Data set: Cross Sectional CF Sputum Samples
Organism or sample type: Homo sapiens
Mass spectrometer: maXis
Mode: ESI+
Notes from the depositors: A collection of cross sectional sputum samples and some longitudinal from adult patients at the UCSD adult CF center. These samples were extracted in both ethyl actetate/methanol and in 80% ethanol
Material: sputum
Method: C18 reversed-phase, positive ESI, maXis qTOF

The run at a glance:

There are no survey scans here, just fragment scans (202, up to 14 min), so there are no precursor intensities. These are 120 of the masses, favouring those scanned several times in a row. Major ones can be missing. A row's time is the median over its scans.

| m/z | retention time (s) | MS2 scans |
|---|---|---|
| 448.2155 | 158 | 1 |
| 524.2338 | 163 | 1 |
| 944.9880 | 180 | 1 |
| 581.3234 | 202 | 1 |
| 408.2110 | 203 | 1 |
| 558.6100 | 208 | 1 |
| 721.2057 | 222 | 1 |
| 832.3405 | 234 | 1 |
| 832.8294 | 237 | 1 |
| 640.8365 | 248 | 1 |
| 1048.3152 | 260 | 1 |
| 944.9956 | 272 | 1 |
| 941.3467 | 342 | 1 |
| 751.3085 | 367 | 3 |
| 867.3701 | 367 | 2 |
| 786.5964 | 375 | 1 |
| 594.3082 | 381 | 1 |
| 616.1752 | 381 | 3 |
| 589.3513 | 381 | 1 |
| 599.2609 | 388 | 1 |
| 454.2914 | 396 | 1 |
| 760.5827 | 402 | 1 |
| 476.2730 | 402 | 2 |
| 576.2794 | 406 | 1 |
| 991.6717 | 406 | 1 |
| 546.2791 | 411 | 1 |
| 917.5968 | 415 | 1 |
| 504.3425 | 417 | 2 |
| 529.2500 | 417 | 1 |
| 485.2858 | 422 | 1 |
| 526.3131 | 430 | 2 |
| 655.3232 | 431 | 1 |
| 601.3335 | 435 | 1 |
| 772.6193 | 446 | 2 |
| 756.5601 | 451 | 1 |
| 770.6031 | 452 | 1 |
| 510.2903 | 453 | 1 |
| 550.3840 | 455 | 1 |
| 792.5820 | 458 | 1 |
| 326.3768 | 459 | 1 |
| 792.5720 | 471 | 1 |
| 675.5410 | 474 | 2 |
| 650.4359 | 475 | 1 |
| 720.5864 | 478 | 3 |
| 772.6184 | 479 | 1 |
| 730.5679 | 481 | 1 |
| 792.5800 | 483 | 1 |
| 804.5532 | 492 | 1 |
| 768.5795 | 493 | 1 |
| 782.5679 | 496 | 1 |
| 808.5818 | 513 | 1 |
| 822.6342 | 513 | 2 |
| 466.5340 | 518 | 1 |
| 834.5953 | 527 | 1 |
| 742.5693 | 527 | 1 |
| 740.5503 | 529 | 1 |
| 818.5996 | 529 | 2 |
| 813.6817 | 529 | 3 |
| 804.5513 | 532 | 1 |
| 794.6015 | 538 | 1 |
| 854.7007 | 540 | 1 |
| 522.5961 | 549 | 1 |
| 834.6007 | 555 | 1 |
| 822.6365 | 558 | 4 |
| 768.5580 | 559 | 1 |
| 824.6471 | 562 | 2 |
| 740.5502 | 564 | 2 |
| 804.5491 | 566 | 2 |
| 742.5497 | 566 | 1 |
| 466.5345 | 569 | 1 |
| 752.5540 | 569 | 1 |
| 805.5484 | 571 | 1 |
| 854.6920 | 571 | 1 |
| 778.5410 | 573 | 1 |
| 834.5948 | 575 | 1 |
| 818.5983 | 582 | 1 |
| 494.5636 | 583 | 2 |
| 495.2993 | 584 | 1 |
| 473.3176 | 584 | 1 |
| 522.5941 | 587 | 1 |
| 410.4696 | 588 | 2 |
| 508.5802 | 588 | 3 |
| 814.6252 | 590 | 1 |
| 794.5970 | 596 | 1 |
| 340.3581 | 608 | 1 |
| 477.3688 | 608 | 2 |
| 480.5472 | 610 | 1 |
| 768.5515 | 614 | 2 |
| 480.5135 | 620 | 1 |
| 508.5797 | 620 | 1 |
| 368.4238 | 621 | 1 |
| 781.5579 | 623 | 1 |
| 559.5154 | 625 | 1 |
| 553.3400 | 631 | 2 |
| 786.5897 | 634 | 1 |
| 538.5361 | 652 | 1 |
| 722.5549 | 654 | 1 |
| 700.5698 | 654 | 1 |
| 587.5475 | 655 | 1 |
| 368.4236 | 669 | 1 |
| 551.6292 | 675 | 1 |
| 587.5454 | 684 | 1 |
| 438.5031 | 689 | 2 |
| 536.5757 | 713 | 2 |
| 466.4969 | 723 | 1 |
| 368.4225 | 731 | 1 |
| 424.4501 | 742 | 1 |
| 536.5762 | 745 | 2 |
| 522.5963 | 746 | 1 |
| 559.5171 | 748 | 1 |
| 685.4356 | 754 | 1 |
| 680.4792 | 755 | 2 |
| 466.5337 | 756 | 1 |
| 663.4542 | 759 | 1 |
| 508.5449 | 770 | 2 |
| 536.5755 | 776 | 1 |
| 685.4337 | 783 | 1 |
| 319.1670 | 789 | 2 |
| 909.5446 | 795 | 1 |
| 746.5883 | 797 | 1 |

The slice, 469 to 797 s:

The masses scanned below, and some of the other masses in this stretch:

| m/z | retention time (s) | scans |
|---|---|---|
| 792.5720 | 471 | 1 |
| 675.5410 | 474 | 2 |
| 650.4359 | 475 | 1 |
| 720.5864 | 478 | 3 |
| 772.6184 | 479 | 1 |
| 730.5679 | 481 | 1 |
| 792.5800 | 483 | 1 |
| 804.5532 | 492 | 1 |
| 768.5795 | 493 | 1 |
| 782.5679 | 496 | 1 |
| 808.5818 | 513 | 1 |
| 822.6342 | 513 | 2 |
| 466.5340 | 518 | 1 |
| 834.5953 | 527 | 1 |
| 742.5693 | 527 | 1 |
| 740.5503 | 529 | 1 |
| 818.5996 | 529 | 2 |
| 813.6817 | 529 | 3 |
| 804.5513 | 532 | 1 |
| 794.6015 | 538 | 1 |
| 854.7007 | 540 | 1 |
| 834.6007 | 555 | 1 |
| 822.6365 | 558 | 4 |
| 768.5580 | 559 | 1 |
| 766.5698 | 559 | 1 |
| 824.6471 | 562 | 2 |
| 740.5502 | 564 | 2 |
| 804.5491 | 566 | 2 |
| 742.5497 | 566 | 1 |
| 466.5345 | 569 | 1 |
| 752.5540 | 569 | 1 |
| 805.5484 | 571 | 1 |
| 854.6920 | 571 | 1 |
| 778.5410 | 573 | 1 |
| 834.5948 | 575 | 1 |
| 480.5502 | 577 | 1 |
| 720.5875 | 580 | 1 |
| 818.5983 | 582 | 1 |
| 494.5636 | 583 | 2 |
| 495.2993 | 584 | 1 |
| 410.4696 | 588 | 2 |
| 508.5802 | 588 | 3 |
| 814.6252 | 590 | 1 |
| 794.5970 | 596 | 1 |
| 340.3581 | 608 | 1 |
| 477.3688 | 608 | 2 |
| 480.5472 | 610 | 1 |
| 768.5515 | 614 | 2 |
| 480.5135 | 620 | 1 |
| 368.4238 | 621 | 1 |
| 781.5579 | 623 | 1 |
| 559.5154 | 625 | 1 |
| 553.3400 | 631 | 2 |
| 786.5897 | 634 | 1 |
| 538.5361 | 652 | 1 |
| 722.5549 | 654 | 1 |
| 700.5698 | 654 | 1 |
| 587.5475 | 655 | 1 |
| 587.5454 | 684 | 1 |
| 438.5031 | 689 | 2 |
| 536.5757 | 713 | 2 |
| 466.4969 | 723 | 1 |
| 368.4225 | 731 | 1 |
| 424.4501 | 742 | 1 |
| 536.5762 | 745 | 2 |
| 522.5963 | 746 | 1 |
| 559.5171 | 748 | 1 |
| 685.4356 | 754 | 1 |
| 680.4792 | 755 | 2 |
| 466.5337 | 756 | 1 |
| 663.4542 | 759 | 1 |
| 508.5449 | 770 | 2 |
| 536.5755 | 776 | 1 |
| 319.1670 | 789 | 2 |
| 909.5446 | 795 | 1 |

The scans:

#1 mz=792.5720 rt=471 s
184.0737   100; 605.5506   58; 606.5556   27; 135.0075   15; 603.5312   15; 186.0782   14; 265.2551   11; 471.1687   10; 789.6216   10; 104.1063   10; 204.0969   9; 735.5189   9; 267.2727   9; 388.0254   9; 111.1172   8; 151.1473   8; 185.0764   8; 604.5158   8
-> Likely formula C42H82NO10P ([M+H]+, ion C42H83NO10P+).
Annotated peaks: 735.5189: C39H76O10P+ (loss of C3H7N); 605.5506: C39H73O4+; 604.5158: C34H70NO7+; 603.5312: C39H71O4+; 151.1473: C11H19+; 111.1172: C8H15+; 104.1063: C5H14NO+

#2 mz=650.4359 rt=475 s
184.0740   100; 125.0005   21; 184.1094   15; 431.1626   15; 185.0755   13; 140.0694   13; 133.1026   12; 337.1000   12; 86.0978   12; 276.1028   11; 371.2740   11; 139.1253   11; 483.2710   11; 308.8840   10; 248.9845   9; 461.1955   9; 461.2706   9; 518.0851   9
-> Best ion formula, uncertain: C33H65NO9P+. Likely class: Glycerophospholipids.
Annotated peaks: 483.2710: C22H44O9P+; 184.1094: C6H19NO3P+; 140.0694: C7H10NO2+; 125.0005: C2H6O4P+

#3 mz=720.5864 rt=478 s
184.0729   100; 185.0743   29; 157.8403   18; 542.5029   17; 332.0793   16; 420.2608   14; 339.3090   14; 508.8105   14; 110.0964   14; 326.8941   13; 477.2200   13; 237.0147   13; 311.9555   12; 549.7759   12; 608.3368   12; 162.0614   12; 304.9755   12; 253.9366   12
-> [M+H]+ of PC O-32:0, C40H82NO7P (rule-based lipid annotation).
Annotated peaks: 110.0964: C7H12N+

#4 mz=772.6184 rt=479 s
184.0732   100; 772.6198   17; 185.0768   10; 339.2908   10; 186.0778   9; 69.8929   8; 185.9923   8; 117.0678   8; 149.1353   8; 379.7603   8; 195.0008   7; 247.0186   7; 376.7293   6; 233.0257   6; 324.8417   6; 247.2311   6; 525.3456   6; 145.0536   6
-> ether phosphatidylcholine; PC O-36:2; C44H86NO7P; [M+H]+. Sum composition; the individual chains are not resolved.
Annotated peaks: 772.6198: precursor; 339.2908: C21H39O3+

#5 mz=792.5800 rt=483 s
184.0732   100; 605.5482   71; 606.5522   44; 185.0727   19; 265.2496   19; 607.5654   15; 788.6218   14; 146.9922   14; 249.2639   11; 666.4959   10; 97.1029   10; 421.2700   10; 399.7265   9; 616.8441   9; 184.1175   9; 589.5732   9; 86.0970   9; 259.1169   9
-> Best ion formula, uncertain: C42H83NO10P+. This scan alone may not settle the call.
Annotated peaks: 666.4959: C39H71O6P+•; 607.5654: C39H75O4+; 605.5482: C39H73O4+; 421.2700: C21H42O6P+; 259.1169: C12H19O6+; 146.9922: C4H3O6+; 86.0970: C5H12N+

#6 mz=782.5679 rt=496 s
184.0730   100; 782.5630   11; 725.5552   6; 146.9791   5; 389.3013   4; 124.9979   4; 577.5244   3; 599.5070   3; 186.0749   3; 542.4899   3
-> Likely the lipid PC 36:4 (C44H80NO8P, [M+H]+).

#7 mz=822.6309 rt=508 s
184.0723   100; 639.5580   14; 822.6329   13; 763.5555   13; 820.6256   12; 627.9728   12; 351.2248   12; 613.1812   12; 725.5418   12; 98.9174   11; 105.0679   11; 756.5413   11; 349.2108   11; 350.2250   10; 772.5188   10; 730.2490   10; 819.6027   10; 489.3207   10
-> Best ion formula, uncertain: C48H89NO7P+. This scan alone may not settle the call.

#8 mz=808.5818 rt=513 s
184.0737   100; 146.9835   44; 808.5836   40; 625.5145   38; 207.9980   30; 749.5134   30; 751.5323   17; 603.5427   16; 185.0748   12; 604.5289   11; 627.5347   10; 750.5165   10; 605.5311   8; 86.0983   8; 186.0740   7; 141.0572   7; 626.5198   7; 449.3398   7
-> Likely formula C46H82NO8P ([M+H]+, ion C46H83NO8P+).
Annotated peaks: 808.5836: precursor; 751.5323: C43H76O8P+ (loss of C3H7N); 749.5134: C43H74O8P+ (loss of C3H9N); 627.5347: C41H71O4+; 604.5289: C38H70NO4+; 449.3398: C24H50O5P+; 146.9835: C4H4O4P+

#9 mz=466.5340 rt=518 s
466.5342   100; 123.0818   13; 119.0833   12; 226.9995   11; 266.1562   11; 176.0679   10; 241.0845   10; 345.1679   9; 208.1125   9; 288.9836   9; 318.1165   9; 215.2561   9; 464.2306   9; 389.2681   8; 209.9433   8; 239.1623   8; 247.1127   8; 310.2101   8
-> Best ion formula, uncertain: C32H68N+.

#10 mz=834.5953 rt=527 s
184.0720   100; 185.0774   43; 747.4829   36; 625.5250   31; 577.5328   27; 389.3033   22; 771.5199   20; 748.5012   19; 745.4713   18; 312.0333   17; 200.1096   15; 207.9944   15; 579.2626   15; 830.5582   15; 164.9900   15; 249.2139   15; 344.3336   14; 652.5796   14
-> [M+H]+ of PC 40:6, C48H84NO8P (rule-based lipid annotation). Only the total of carbons and double bonds is known.
Annotated peaks: 748.5012: C43H73O8P+•; 389.3033: C25H41O3+

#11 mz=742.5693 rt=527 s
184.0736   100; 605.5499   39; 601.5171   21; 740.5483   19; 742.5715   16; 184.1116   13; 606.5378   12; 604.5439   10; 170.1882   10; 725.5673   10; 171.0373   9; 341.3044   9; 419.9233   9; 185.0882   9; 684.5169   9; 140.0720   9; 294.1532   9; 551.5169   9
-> Lipid: PC O-34:3 (C42H80NO7P, [M+H]+). Only the total of carbons and double bonds is known.
Annotated peaks: 742.5715: precursor; 605.5499: C39H73O4+; 604.5439: C35H75NO4P+; 601.5171: C39H69O4+; 551.5169: C39H67O+; 341.3044: C21H41O3+; 184.1116: C13H14N+

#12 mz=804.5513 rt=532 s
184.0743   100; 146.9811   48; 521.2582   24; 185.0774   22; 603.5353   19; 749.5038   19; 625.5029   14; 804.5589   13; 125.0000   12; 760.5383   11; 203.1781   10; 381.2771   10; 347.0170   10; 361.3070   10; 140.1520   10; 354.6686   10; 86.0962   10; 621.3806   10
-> Likely the lipid PC 38:7 (C46H78NO8P, [M+H]+).
Annotated peaks: 804.5589: precursor; 760.5383: C45H77O7P+•; 749.5038: C42H72NO8P+•; 603.5353: C39H71O4+; 203.1781: C15H23+; 125.0000: C2H6O4P+; 86.0962: C5H12N+

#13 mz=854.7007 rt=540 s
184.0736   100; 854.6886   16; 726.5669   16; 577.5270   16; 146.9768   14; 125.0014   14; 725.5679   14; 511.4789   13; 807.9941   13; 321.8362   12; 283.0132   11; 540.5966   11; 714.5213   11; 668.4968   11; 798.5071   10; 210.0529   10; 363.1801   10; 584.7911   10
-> Tentatively the lipid PC O-42:3 (C50H96NO7P, [M+H]+). This scan alone may not settle the call.
Annotated peaks: 725.5679: C42H80NO6P+•; 668.4968: C38H71NO6P+; 210.0529: C6H13NO5P+

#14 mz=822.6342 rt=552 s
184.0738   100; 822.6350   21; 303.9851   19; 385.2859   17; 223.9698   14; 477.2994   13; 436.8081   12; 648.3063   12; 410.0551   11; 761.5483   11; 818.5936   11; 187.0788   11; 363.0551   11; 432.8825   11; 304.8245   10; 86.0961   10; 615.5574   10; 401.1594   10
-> Lipid: PC O-40:5 (C48H88NO7P, [M+H]+).
Annotated peaks: 822.6350: precursor; 477.2994: C24H46O7P+; 385.2859: C22H42O3P+; 86.0961: C5H12N+

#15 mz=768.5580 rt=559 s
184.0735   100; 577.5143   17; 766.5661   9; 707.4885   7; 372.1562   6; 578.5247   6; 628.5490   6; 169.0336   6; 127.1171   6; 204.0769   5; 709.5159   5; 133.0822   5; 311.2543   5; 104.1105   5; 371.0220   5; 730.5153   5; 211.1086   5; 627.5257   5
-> Best ion formula, uncertain: C43H79NO8P+.
Annotated peaks: 709.5159: C41H74O7P+ (loss of C2H5NO); 578.5247: C33H73NO4P+; 372.1562: C17H27NO6P+; 211.1086: C8H20O4P+; 204.0769: C8H15NO3P+

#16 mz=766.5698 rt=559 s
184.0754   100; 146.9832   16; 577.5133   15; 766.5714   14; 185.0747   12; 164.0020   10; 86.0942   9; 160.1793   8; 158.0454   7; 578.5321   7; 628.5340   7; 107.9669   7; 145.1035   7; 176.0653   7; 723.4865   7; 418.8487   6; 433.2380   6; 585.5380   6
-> Best ion formula, uncertain: C44H81NO7P+.
Annotated peaks: 766.5714: precursor; 578.5321: C40H68NO+; 158.0454: C6H8NO4+; 146.9832: C4H4O4P+

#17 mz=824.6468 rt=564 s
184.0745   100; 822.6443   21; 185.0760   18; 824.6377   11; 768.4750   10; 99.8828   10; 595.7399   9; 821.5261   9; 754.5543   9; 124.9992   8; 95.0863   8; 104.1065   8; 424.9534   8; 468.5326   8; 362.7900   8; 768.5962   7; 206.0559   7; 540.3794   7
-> Lipid: PC O-40:4 (C48H90NO7P, [M+H]+). Only the total of carbons and double bonds is known.
Annotated peaks: 540.3794: C30H55NO5P+; 124.9992: C2H6O4P+; 104.1065: C5H14NO+; 95.0863: C7H11+

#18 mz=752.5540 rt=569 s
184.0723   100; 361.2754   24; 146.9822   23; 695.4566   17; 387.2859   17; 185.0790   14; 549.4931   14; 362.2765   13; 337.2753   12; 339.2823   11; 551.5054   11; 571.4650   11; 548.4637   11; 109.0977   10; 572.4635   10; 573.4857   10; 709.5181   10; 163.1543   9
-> Best ion formula, uncertain: C43H79NO7P+. This scan alone may not settle the call.
Annotated peaks: 709.5181: C41H74O7P+ (loss of C2H5N); 573.4857: C37H65O4+; 551.5054: C35H67O4+; 549.4931: C38H63NO+•; 361.2754: C23H37O3+; 337.2753: C21H37O3+

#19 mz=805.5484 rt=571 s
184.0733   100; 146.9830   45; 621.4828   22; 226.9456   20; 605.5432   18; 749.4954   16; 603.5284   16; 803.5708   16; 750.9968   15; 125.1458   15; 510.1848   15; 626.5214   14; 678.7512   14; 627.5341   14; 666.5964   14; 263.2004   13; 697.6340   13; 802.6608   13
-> Best ion formula, uncertain: C45H78N2O8P+.

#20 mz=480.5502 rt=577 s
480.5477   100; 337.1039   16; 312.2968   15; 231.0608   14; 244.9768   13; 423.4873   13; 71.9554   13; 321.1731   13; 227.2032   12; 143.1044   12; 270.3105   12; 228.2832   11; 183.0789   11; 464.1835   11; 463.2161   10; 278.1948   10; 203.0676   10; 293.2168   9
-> Best ion formula, uncertain: C33H70N+. This scan alone may not settle the call. Some main peaks are unassigned, so the spectrum may be mixed.

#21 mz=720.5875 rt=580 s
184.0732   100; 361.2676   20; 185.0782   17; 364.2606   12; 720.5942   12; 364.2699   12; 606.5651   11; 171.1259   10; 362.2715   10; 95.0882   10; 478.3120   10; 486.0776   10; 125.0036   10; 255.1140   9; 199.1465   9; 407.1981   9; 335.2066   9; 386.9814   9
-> Lipid: PC O-32:0 (C40H82NO7P, [M+H]+). Only the total of carbons and double bonds is known.
Annotated peaks: 720.5942: precursor; 364.2606: C18H39NO4P+; 255.1140: C13H20O3P+

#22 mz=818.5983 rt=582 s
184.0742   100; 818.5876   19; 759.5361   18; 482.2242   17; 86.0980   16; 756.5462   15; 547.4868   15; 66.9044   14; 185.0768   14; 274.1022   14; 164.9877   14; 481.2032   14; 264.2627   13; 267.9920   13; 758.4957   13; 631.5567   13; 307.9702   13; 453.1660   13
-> Best ion formula, uncertain: C48H85NO7P+. This scan alone may not settle the call.

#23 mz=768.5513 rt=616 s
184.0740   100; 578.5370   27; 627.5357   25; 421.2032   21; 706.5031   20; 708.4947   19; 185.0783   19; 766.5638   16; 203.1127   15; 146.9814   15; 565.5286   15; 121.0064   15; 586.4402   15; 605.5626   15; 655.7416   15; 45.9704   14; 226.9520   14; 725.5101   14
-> Best ion formula, uncertain: C43H79NO8P+.

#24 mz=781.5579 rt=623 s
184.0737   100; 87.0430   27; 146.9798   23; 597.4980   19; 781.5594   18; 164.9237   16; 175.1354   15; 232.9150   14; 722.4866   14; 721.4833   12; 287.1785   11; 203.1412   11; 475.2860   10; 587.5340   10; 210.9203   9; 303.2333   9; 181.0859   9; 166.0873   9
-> Losses from the precursor: C3H9N to 722.4866. Small ions: 166.0873 C9H12NO2+, 87.0430 C4H7O2+.

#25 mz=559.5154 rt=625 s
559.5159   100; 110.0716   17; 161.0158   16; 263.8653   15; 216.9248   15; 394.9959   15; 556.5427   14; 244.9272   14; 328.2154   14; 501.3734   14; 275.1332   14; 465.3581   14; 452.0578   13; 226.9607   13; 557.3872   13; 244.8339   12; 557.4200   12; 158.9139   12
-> Best ion formula, uncertain: C34H68N2NaO2+. This ion alone may not settle the call. Some main peaks are unassigned, so the spectrum may be mixed.

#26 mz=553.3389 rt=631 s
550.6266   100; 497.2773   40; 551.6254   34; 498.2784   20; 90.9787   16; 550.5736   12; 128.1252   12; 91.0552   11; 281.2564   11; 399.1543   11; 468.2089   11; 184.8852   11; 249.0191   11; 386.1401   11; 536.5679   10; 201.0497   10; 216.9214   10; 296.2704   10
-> Losses from the precursor: C4H8 to 497.2773. Small ions: 91.0552 C7H7+.

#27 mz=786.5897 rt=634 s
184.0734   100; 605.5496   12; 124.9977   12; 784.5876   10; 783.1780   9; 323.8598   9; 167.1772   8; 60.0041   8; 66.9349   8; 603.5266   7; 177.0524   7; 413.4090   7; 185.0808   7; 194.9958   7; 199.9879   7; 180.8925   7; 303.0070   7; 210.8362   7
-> Unknown.

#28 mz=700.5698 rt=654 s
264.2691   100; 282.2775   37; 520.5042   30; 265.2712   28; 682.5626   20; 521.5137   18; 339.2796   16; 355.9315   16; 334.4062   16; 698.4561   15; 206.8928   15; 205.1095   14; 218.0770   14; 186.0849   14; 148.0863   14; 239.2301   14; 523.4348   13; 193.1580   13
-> HexCer 18:1;O2/16:0, C40H77NO8, [M+H]+; hexosylceramide by its class-specific fragments. Double-bond positions are not determined.
Annotated peaks: 682.5626: C40H76NO7+ (loss of H2O); 523.4348: C32H59O5+; 282.2775: C18H36NO+; 264.2691: C18H34N+; 205.1095: C12H15NO2+•; 193.1580: C13H21O+

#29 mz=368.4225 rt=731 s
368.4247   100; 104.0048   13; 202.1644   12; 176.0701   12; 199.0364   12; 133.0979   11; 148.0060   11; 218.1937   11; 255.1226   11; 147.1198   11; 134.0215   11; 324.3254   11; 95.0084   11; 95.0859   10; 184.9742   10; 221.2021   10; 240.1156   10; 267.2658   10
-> Best ion formula, uncertain: C25H54N+. This scan alone may not settle the call. Some main peaks are unassigned, so the spectrum may be mixed.

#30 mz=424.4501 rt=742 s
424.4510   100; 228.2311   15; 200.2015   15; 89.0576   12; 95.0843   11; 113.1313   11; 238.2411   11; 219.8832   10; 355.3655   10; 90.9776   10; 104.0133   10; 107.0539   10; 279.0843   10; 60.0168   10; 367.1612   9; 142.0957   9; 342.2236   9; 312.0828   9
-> Best ion formula, uncertain: C28H58NO+.

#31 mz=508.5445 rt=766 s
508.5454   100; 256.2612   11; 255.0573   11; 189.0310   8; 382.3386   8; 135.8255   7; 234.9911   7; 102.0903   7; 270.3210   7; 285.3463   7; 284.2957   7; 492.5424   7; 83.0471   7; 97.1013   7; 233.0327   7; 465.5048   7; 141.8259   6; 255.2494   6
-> Best ion formula, uncertain: C34H70NO+.

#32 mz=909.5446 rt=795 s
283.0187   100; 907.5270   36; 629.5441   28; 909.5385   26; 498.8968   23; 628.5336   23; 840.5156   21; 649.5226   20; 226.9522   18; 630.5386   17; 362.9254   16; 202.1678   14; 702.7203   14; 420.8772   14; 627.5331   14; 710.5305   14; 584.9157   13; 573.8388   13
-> Likely the lipid PI 38:4 (C47H83O13P, [M+Na]+).
Annotated peaks: 909.5385: precursor; 283.0187: C6H13NaO9P+

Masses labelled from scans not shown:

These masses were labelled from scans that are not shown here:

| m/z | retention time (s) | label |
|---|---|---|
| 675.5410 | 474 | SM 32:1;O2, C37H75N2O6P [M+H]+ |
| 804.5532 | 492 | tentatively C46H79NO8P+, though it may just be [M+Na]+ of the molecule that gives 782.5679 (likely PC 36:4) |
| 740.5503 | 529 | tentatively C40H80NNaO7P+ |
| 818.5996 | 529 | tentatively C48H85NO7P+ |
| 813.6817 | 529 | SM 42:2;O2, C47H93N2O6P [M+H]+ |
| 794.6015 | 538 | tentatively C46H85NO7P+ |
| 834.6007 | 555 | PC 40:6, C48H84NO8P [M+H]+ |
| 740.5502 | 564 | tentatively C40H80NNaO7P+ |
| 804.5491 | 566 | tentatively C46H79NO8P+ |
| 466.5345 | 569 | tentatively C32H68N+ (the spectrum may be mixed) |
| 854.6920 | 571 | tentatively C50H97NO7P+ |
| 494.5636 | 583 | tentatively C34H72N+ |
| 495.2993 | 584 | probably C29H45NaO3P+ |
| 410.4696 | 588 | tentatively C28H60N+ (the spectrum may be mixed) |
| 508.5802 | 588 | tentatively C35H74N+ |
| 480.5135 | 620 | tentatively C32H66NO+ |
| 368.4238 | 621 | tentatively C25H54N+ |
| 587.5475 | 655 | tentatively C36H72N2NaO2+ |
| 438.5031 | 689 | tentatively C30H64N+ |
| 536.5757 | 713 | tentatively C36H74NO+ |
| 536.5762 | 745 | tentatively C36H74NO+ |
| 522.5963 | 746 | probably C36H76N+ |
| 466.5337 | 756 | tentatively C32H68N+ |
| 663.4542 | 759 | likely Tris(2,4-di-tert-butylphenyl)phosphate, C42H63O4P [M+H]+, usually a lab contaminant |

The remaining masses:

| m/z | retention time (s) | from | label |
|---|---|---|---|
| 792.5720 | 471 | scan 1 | probably C42H82NO10P [M+H]+ |
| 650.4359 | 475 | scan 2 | tentatively C33H65NO9P+ |
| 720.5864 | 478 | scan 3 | PC O-32:0, C40H82NO7P [M+H]+ |
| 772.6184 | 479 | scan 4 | PC O-36:2, C44H86NO7P [M+H]+ |
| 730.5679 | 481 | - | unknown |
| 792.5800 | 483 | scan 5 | tentatively C42H83NO10P+ |
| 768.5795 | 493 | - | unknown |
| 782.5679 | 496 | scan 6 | likely PC 36:4, C44H80NO8P [M+H]+ |
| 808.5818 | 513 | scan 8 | probably C46H82NO8P [M+H]+ |
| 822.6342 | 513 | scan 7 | tentatively C48H89NO7P+ |
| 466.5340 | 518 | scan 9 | tentatively C32H68N+ |
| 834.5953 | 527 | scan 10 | PC 40:6, C48H84NO8P [M+H]+ |
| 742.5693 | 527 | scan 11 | PC O-34:3, C42H80NO7P [M+H]+ |
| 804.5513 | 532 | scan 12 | likely PC 38:7, C46H78NO8P [M+H]+ |
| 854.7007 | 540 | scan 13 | tentatively PC O-42:3, C50H96NO7P [M+H]+ |
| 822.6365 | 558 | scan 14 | PC O-40:5, C48H88NO7P [M+H]+ |
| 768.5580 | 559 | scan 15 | tentatively C43H79NO8P+ |
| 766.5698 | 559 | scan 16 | tentatively C44H81NO7P+ |
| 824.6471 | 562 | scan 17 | PC O-40:4, C48H90NO7P [M+H]+ |
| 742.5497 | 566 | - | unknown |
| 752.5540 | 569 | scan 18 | tentatively C43H79NO7P+ |
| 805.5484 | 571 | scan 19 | tentatively C45H78N2O8P+ |
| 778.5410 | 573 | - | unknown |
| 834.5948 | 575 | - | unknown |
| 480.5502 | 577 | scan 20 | tentatively C33H70N+ (the spectrum may be mixed) |
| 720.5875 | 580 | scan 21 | PC O-32:0, C40H82NO7P [M+H]+ |
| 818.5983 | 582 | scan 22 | tentatively C48H85NO7P+ |
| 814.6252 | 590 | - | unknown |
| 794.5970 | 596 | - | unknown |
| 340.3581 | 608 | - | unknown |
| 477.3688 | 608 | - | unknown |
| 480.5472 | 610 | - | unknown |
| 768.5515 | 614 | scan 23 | tentatively C43H79NO8P+ |
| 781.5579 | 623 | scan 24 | unknown |
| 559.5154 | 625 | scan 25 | tentatively C34H68N2NaO2+ (the spectrum may be mixed) |
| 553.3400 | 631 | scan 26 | unknown |
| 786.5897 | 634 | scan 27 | unknown |
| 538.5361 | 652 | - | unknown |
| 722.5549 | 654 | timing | probably [M+Na]+ of the molecule that gives 700.5698 (HexCer 18:1;O2/16:0) |
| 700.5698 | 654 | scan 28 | HexCer 18:1;O2/16:0, C40H77NO8 [M+H]+ |
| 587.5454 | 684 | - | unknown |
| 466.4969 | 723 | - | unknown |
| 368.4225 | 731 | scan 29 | tentatively C25H54N+ (the spectrum may be mixed) |
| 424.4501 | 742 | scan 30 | tentatively C28H58NO+ |
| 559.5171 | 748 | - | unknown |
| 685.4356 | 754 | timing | probably [M+Na]+ of the molecule that gives 663.4542 (likely Tris(2,4-di-tert-butylphenyl)phosphate), usually a lab contaminant |
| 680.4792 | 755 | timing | probably [M+NH4]+ of the molecule that gives 663.4542 (likely Tris(2,4-di-tert-butylphenyl)phosphate), usually a lab contaminant |
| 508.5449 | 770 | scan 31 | tentatively C34H70NO+ |
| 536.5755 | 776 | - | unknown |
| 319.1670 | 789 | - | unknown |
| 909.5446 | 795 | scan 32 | likely PI 38:4, C47H83O13P [M+Na]+ |

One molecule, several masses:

- At 654 s, 2 masses probably come from one molecule, HexCer 18:1;O2/16:0 (C40H77NO8): 700.5698 [M+H]+ and 722.5549 [M+Na]+.
- At 759 s, 3 masses probably come from one molecule, likely Tris(2,4-di-tert-butylphenyl)phosphate (C42H63O4P), usually a lab contaminant: 663.4542 [M+H]+, 685.4356 [M+Na]+ and 680.4792 [M+NH4]+.